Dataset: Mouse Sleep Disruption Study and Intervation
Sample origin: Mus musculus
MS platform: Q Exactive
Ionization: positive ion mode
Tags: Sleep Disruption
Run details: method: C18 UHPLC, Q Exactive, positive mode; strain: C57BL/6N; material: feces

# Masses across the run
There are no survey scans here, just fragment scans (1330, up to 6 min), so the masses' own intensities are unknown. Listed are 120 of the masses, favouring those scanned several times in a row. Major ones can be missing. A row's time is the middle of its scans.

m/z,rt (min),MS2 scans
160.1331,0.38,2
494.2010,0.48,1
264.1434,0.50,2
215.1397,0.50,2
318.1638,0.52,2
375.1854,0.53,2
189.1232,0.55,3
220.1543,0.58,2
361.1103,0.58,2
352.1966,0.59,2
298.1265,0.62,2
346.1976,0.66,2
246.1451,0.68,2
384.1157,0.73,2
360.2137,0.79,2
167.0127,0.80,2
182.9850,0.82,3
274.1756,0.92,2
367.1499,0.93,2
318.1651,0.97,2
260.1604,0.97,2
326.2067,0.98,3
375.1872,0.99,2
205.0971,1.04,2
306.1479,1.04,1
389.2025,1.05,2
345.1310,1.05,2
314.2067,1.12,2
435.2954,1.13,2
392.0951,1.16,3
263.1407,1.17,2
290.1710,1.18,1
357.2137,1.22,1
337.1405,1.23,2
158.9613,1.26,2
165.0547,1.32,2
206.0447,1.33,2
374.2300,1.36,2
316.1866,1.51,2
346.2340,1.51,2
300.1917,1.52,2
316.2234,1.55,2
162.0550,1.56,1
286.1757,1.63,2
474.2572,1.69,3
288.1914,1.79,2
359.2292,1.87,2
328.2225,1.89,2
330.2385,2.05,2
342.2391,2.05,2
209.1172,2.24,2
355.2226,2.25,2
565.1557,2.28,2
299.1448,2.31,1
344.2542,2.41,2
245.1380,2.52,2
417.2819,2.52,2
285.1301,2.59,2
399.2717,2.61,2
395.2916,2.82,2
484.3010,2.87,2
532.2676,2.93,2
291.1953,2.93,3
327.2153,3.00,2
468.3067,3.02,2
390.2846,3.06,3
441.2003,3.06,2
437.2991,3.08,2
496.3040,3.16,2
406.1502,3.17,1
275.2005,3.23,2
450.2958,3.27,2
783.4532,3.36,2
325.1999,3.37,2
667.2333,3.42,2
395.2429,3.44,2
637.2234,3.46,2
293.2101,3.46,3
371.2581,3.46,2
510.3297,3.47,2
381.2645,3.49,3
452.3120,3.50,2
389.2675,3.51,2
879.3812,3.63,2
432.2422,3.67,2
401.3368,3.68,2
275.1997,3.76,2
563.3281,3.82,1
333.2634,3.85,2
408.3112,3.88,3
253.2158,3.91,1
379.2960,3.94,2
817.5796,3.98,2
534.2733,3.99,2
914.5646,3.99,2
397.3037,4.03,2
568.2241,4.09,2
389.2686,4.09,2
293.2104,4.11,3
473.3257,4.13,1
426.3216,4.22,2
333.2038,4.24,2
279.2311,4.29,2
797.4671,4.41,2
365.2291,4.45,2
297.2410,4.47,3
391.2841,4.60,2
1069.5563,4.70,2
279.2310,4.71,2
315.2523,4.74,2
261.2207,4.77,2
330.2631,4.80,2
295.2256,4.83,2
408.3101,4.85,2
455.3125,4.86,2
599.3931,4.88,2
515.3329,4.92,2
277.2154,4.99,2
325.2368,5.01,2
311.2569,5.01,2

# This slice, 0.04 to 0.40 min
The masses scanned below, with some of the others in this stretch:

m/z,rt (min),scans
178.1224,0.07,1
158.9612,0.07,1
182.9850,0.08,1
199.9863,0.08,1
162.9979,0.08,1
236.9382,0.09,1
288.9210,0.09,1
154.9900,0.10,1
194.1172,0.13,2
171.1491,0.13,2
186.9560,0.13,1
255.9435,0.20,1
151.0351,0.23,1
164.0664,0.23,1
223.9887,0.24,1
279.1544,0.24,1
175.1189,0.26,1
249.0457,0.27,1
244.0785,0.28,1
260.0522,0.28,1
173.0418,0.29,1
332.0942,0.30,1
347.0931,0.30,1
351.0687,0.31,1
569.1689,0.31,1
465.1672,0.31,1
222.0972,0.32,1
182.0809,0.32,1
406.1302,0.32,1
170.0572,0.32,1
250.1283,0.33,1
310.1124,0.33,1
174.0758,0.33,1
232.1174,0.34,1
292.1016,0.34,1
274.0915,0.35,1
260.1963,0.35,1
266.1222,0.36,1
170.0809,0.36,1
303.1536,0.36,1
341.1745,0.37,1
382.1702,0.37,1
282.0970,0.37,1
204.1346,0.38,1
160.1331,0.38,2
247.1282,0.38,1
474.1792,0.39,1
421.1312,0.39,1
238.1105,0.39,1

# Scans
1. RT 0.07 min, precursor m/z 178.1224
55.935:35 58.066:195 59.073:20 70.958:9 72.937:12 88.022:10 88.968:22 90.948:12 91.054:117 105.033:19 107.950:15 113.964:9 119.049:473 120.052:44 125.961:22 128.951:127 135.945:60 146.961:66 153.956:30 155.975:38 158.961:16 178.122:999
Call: [M]+ of C11H16NO, probably trimethyl(phenacyl)azanium, C[N+](C)(C)CC(=O)c1ccccc1. Estimated probability 0.76.
Structure candidates for C11H16NO [M]+, most likely first: 0.76 trimethyl(phenacyl)azanium, C[N+](C)(C)CC(=O)c1ccccc1; 0.24 none of these
Peak formulas, by exact mass: 58.066: C3H8N+ dimethyliminium; 91.054: C7H7+ loss of C4H9NO; 119.049: C8H7O+ loss of C3H9N; 178.122: C11H16NO+ precursor

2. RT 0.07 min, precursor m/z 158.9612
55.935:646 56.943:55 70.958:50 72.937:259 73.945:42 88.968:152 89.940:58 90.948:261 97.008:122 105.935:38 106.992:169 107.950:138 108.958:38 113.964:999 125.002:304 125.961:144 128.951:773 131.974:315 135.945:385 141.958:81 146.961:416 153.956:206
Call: Reads as inorganic or metal-containing ion. Estimated probability 0.80.

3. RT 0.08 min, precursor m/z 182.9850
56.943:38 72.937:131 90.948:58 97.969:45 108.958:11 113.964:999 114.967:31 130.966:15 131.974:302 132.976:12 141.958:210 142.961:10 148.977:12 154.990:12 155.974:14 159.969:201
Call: Reads as inorganic or metal-containing ion. Estimated probability 0.80.

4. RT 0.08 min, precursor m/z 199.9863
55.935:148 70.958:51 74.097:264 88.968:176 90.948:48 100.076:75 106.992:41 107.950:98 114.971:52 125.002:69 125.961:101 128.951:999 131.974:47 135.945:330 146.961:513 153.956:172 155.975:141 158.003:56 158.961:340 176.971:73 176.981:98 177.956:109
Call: Reads as inorganic or metal-containing ion. Estimated probability 0.80.

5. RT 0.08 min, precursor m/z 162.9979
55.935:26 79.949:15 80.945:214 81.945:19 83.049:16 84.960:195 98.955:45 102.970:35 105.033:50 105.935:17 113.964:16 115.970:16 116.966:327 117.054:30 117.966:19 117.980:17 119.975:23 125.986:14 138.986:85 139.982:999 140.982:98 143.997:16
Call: Reads as inorganic or metal-containing ion. Estimated probability 0.80.

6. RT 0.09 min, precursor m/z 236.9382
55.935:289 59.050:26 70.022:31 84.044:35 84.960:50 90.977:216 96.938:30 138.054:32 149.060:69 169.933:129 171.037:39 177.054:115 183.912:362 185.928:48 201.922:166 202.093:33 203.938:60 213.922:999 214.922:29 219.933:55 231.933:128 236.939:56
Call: Reads as inorganic or metal-containing ion. Estimated probability 0.80.

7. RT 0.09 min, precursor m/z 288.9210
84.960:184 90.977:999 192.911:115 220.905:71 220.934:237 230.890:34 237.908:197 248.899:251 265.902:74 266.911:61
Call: Reads as inorganic or metal-containing ion. Estimated probability 0.80.

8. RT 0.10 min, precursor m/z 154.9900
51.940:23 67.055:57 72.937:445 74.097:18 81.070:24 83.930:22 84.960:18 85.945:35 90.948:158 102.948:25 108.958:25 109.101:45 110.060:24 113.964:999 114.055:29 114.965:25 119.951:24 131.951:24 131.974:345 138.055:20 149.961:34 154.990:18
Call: Reads as inorganic or metal-containing ion. Estimated probability 0.80.

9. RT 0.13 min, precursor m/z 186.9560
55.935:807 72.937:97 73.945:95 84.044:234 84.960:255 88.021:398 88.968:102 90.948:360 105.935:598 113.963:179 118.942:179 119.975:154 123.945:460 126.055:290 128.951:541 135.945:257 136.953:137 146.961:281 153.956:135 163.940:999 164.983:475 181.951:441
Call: Reads as inorganic or metal-containing ion. Estimated probability 0.80.

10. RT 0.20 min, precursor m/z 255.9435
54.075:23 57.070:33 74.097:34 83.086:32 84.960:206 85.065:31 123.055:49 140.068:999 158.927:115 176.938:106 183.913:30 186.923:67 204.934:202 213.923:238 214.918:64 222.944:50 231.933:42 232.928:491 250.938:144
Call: Reads as inorganic or metal-containing ion. Estimated probability 0.80.

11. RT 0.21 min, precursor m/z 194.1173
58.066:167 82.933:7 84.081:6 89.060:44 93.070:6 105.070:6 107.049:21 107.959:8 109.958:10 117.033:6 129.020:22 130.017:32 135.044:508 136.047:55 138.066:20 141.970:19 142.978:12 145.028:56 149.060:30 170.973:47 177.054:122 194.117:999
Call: Likely formula C11H15NO2 ([M+H]+, ion C11H16NO2+). This scan alone may not settle the call. Estimated probability 0.83.
Peak formulas, by exact mass: 58.066: C3H8N+; 107.049: C7H7O+ loss of C4H9NO; 135.044: C8H7O2+ loss of C3H9N; 149.060: C9H9O2+ loss of C2H7N; 194.117: C11H16NO2+ precursor

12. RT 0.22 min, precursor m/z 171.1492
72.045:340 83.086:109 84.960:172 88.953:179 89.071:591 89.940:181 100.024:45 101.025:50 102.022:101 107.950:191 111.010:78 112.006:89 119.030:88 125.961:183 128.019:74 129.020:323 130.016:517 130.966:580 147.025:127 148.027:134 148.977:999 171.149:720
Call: Best ion formula, uncertain: C9H19N2O+. Much of the strong signal is not assigned to this ion.

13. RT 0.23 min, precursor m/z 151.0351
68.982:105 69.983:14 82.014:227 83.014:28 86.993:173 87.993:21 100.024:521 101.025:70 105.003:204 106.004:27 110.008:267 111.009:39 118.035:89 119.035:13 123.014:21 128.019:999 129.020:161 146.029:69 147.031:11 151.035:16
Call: Likely magnesium adduct ion: MgC5H7N2O2+. Estimated probability 0.79.

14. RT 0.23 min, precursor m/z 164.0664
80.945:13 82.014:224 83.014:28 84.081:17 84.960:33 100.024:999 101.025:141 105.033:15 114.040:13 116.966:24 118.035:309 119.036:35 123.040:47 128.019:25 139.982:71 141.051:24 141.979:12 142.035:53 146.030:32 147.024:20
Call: Likely magnesium adduct ion: MgC6H10N3O+. Estimated probability 0.87.

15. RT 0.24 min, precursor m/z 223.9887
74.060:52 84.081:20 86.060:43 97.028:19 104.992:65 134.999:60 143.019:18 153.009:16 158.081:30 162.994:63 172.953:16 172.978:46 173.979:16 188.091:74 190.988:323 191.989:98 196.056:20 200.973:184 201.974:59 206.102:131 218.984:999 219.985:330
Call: Reads as metal adduct ion. Estimated probability 0.58.

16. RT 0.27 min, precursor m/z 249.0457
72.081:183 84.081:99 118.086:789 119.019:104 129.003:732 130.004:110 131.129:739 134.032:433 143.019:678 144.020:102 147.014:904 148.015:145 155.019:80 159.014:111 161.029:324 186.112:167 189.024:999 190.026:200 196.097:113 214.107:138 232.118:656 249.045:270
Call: Precursor loses C2H4O2 to 189.024.

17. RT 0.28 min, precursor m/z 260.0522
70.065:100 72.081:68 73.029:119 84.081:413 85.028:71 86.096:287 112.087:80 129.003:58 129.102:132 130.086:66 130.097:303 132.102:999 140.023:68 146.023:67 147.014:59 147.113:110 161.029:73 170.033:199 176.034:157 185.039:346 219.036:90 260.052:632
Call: Small ions: 85.028 C4H5O2+, 73.029 C3H5O2+, 72.081 C4H10N+, 70.065 C4H8N+. Formula candidates: C9H14N3O2S2+ 0.16.

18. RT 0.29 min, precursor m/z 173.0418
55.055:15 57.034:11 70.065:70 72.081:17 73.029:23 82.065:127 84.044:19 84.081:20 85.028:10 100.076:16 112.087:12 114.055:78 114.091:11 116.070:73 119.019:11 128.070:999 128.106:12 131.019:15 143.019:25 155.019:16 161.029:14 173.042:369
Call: No annotation.

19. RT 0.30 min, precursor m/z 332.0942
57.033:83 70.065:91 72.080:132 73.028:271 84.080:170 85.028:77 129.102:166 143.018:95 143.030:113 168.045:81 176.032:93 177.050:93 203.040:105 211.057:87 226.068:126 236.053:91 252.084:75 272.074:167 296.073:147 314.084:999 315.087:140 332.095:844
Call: Likely formula C11H19NO9 ([M+Na]+, ion C11H19NNaO9+). Estimated probability 0.95.
Structure candidates for C11H19NO9 [M+Na]+, most likely first: 0.28 N-acetylneuraminate, CC(=O)NC1C(O)CC(O)(C(=O)O)OC1C(O)C(O)CO; 0.08 CC(=O)NC(O)(CC(=O)C(=O)O)CC(O)C(O)C(O)CO; 0.07 CC(=O)N(O)C1C(O)CC(O)(C(=O)O)OC1CC(O)CO; 0.07 CC(=O)NC1CC(O)(C(=O)O)OC(C(O)C(O)CO)C1O; 0.50 none of these
Peak formulas, by exact mass: 57.033: C3H5O+; 70.065: C4H8N+; 72.080: C4H10N+; 73.028: C3H5O2+; 84.080: C5H10N+; 85.028: C4H5O2+; 168.045: C11H6NO+; 211.057: C8H12NaO5+; 226.068: C8H13NNaO5+; 252.084: C10H15NNaO5+ loss of CH4O4; 272.074: C9H15NNaO7+ loss of C2H4O2; 314.084: C11H17NNaO8+ loss of H2O; 332.095: C11H19NNaO9+ precursor

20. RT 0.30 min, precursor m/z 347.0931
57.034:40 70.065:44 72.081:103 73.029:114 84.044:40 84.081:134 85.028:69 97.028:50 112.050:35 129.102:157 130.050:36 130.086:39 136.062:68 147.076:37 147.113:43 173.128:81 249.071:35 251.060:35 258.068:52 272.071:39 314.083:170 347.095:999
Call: Small ions: 147.076 C5H11N2O3+, 130.050 C5H8NO3+, 85.028 C4H5O2+, 84.081 C5H10N+, 84.044 C4H6NO+, 73.029 C3H5O2+, 72.081 C4H10N+, 70.065 C4H8N+, 57.034 C3H5O+.

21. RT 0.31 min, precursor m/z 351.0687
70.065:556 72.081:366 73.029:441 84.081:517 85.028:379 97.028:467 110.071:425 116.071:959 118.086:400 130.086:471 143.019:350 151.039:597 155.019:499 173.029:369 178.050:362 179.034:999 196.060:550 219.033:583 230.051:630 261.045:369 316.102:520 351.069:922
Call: Small ions: 118.086 C5H12NO2+, 116.071 C5H10NO2+, 85.028 C4H5O2+, 84.081 C5H10N+, 73.029 C3H5O2+, 72.081 C4H10N+, 70.065 C4H8N+.

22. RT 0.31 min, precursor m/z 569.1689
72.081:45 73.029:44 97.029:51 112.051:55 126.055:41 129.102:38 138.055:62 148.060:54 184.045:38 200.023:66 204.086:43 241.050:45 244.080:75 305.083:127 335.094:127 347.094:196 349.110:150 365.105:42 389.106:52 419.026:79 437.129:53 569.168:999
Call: Precursor loses C5H8O4 to 437.129, C6H12O6 to 389.106. Small ions: 73.029 C3H5O2+, 72.081 C4H10N+.

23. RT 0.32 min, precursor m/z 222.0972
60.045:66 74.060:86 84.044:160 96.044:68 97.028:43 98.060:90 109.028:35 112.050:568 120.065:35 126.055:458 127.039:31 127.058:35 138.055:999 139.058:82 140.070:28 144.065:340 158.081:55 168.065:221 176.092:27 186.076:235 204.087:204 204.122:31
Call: Likely N-acetylglucosamine, CC(=O)NC1C(O)OC(CO)C(O)C1O or a close isomer (C8H15NO6, [M+H]+). Estimated probability 0.73.
Peak formulas, by exact mass: 60.045: C2H6NO+; 74.060: C3H8NO+; 84.044: C4H6NO+; 96.044: C5H6NO+; 97.028: C5H5O2+; 98.060: C5H8NO+; 126.055: C6H8NO2+; 138.055: C7H8NO2+; 144.065: C6H10NO3+ loss of C2H6O3; 158.081: C7H12NO3+ loss of CH2O2 + H2O; 168.065: C8H10NO3+ loss of 3 H2O; 186.076: C8H12NO4+ loss of 2 H2O; 204.087: C8H14NO5+ loss of H2O

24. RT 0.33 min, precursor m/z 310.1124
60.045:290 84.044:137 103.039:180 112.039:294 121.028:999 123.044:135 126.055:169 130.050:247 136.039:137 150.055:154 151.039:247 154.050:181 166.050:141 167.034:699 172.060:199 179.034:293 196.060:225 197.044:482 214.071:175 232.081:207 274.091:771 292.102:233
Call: Comes out with scan 19, and together they fit one molecule, C11H19NO9, as [M+Na]+ there and [M+H]+ here. Putatively N-acetylneuraminate (C11H19NO9, [M+H]+): CC(O)=NC1C(O)CC(O)(C(=O)O)OC1C(O)C(O)CO The isomer Aceneuramic acid (CC(=O)NC(C(O)CC(=O)C(=O)O)C(O)C(O)C(O)CO) fits about as well.
Peak formulas, by exact mass: 60.045: C2H6NO+; 84.044: C4H6NO+; 103.039: C4H7O3+; 112.039: C5H6NO2+; 121.028: C7H5O2+; 123.044: C7H7O2+; 126.055: C6H8NO2+; 130.050: C5H8NO3+; 136.039: C7H6NO2+; 150.055: C8H8NO2+; 151.039: C8H7O3+; 154.050: C7H8NO3+; 166.050: C8H8NO3+; 167.034: C8H7O4+; 172.060: C7H10NO4+; 179.034: C9H7O4+; 196.060: C9H10NO4+; 197.044: C9H9O5+; 214.071: C9H12NO5+; 232.081: C9H14NO6+ loss of C2H6O3; 274.091: C11H16NO7+ loss of 2 H2O; 292.102: C11H18NO8+ loss of H2O

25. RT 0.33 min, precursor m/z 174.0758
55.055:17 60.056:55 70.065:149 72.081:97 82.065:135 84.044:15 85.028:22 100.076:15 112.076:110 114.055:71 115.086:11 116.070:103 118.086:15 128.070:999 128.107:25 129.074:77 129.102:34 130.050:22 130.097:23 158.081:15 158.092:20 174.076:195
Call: Likely formula C7H11NO4 ([M+H]+, ion C7H12NO4+). Estimated probability 0.97.
Structure candidates for C7H11NO4 [M+H]+, most likely first: 0.14 2,6-Piperidinedicarboxylic acid, O=C(O)C1CCCC(C(=O)O)N1; 0.86 none of these
Peak formulas, by exact mass: 70.065: C4H8N+; 72.081: C4H10N+; 82.065: C5H8N+ loss of C2H4O4; 112.076: C6H10NO+ loss of CH2O3; 114.055: C5H8NO2+ loss of C2H4O2; 116.070: C5H10NO2+ loss of C2H2O2; 128.070: C6H10NO2+ loss of CH2O2; 174.076: C7H12NO4+ precursor

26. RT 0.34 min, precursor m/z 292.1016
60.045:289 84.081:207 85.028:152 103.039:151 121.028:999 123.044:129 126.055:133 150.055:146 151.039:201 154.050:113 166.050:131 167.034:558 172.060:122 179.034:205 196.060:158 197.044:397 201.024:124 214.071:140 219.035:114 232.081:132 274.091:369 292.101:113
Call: Elutes with scan 24, and the two masses fit one molecule, C11H19NO9, as [M+H]+ there and [M+H-H2O]+ here. So this ion is probably C11H18NO8+.
Peak formulas, by exact mass: 60.045: C2H6NO+; 84.081: C5H10N+; 85.028: C4H5O2+; 103.039: C4H7O3+; 121.028: C7H5O2+; 123.044: C7H7O2+; 126.055: C6H8NO2+; 150.055: C8H8NO2+; 151.039: C8H7O3+; 154.050: C7H8NO3+; 166.050: C8H8NO3+; 167.034: C8H7O4+; 172.060: C7H10NO4+; 179.034: C9H7O4+; 196.060: C9H10NO4+; 197.044: C9H9O5+; 214.071: C9H12NO5+ loss of C2H6O3; 232.081: C9H14NO6+ loss of C2H4O2; 274.091: C11H16NO7+ loss of H2O; 292.101: C11H18NO8+ precursor

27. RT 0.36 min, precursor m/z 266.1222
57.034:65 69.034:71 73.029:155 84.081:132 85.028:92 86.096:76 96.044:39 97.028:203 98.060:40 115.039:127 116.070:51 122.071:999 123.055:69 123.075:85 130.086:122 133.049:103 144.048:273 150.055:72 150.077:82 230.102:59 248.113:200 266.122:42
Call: Best ion formula, uncertain: C10H20NO7+. The call may need more than this one scan. Much of the strong signal is not assigned to this ion.

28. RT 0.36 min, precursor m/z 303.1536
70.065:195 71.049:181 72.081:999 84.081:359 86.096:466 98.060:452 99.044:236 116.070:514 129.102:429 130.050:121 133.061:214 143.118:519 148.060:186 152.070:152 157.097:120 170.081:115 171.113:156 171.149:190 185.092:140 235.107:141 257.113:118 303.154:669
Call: Likely formula C13H22N2O6 ([M+H]+, ion C13H23N2O6+). Estimated probability 0.88.
Peak formulas, by exact mass: 70.065: C4H8N+; 71.049: C4H7O+; 72.081: C4H10N+; 84.081: C5H10N+; 86.096: C5H12N+; 98.060: C5H8NO+; 99.044: C5H7O2+; 116.070: C5H10NO2+; 129.102: C6H13N2O+; 130.050: C5H8NO3+; 133.061: C4H9N2O3+; 143.118: C7H15N2O+; 148.060: C5H10NO4+; 152.070: C8H10NO2+; 157.097: C7H13N2O2+; 170.081: C8H12NO3+; 171.113: C8H15N2O2+; 171.149: C9H19N2O+; 185.092: C8H13N2O3+; 235.107: C12H15N2O3+; 257.113: C11H17N2O5+ loss of C2H6O; 303.154: C13H23N2O6+ precursor

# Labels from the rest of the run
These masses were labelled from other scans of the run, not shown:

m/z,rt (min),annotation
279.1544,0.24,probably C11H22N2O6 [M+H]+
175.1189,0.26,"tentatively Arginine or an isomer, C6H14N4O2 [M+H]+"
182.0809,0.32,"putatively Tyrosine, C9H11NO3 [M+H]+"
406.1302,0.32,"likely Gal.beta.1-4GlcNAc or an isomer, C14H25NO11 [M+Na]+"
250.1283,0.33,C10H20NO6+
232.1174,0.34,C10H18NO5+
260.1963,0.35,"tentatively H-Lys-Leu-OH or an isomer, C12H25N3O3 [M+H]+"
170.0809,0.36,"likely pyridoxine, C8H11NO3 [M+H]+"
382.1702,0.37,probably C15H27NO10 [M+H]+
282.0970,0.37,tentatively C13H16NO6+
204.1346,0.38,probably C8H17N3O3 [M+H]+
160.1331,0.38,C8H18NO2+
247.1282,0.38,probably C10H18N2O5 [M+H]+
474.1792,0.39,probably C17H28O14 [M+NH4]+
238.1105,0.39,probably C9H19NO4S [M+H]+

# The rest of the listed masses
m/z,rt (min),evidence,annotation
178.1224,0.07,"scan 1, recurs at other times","likely trimethyl(phenacyl)azanium, C11H16NO [M]+ (perhaps background, or a peak's tail)"
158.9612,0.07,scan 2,probably an inorganic or metal-containing ion
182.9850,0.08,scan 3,probably an inorganic or metal-containing ion
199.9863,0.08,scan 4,probably an inorganic or metal-containing ion
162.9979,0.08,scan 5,probably an inorganic or metal-containing ion
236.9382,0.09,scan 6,probably an inorganic or metal-containing ion
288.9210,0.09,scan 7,probably an inorganic or metal-containing ion
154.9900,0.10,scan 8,probably an inorganic or metal-containing ion
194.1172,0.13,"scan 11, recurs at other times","probably C11H15NO2 [M+H]+ (perhaps background, or a peak's tail)"
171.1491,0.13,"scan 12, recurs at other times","tentatively C9H19N2O+ (the spectrum may be mixed) (perhaps background, or a peak's tail)"
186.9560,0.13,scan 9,probably an inorganic or metal-containing ion
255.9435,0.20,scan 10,probably an inorganic or metal-containing ion
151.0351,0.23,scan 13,probably a magnesium adduct ion
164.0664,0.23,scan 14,probably a magnesium adduct ion
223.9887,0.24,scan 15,probably a metal adduct ion
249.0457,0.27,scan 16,no label
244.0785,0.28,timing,probably [M+Na]+ of the molecule that gives 222.0972 (likely N-acetylglucosamine or an isomer)
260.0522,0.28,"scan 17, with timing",probably [M+K]+ of the molecule that gives 222.0972 (likely N-acetylglucosamine or an isomer)
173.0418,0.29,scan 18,no label
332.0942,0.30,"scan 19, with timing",probably [M+Na]+ of the molecule that gives 310.1124 (putatively N-acetylneuraminate or an isomer)
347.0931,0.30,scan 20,no label
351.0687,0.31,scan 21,no label
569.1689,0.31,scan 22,no label
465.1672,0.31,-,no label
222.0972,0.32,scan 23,"likely N-acetylglucosamine or an isomer, C8H15NO6 [M+H]+"
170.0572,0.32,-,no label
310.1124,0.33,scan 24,"putatively N-acetylneuraminate or an isomer, C11H19NO9 [M+H]+"
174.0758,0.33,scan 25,probably C7H11NO4 [M+H]+
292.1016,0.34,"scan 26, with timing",probably [M+H-H2O]+ of the molecule that gives 310.1124 (putatively N-acetylneuraminate or an isomer)
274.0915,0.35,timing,probably [M+H-2H2O]+ of the molecule that gives 310.1124 (putatively N-acetylneuraminate or an isomer)
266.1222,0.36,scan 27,tentatively C10H20NO7+ (the spectrum may be mixed)
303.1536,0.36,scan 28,probably C13H22N2O6 [M+H]+
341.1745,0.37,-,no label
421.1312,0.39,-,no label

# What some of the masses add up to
- At 0.32 min, 3 masses probably come from one molecule, likely N-acetylglucosamine or an isomer (C8H15NO6): 222.0972 [M+H]+, 244.0785 [M+Na]+ and 260.0522 [M+K]+.
- At 0.33 min, 4 masses probably come from one molecule, putatively N-acetylneuraminate or an isomer (C11H19NO9): 310.1124 [M+H]+, 332.0942 [M+Na]+, 292.1016 [M+H-H2O]+ and 274.0915 [M+H-2H2O]+.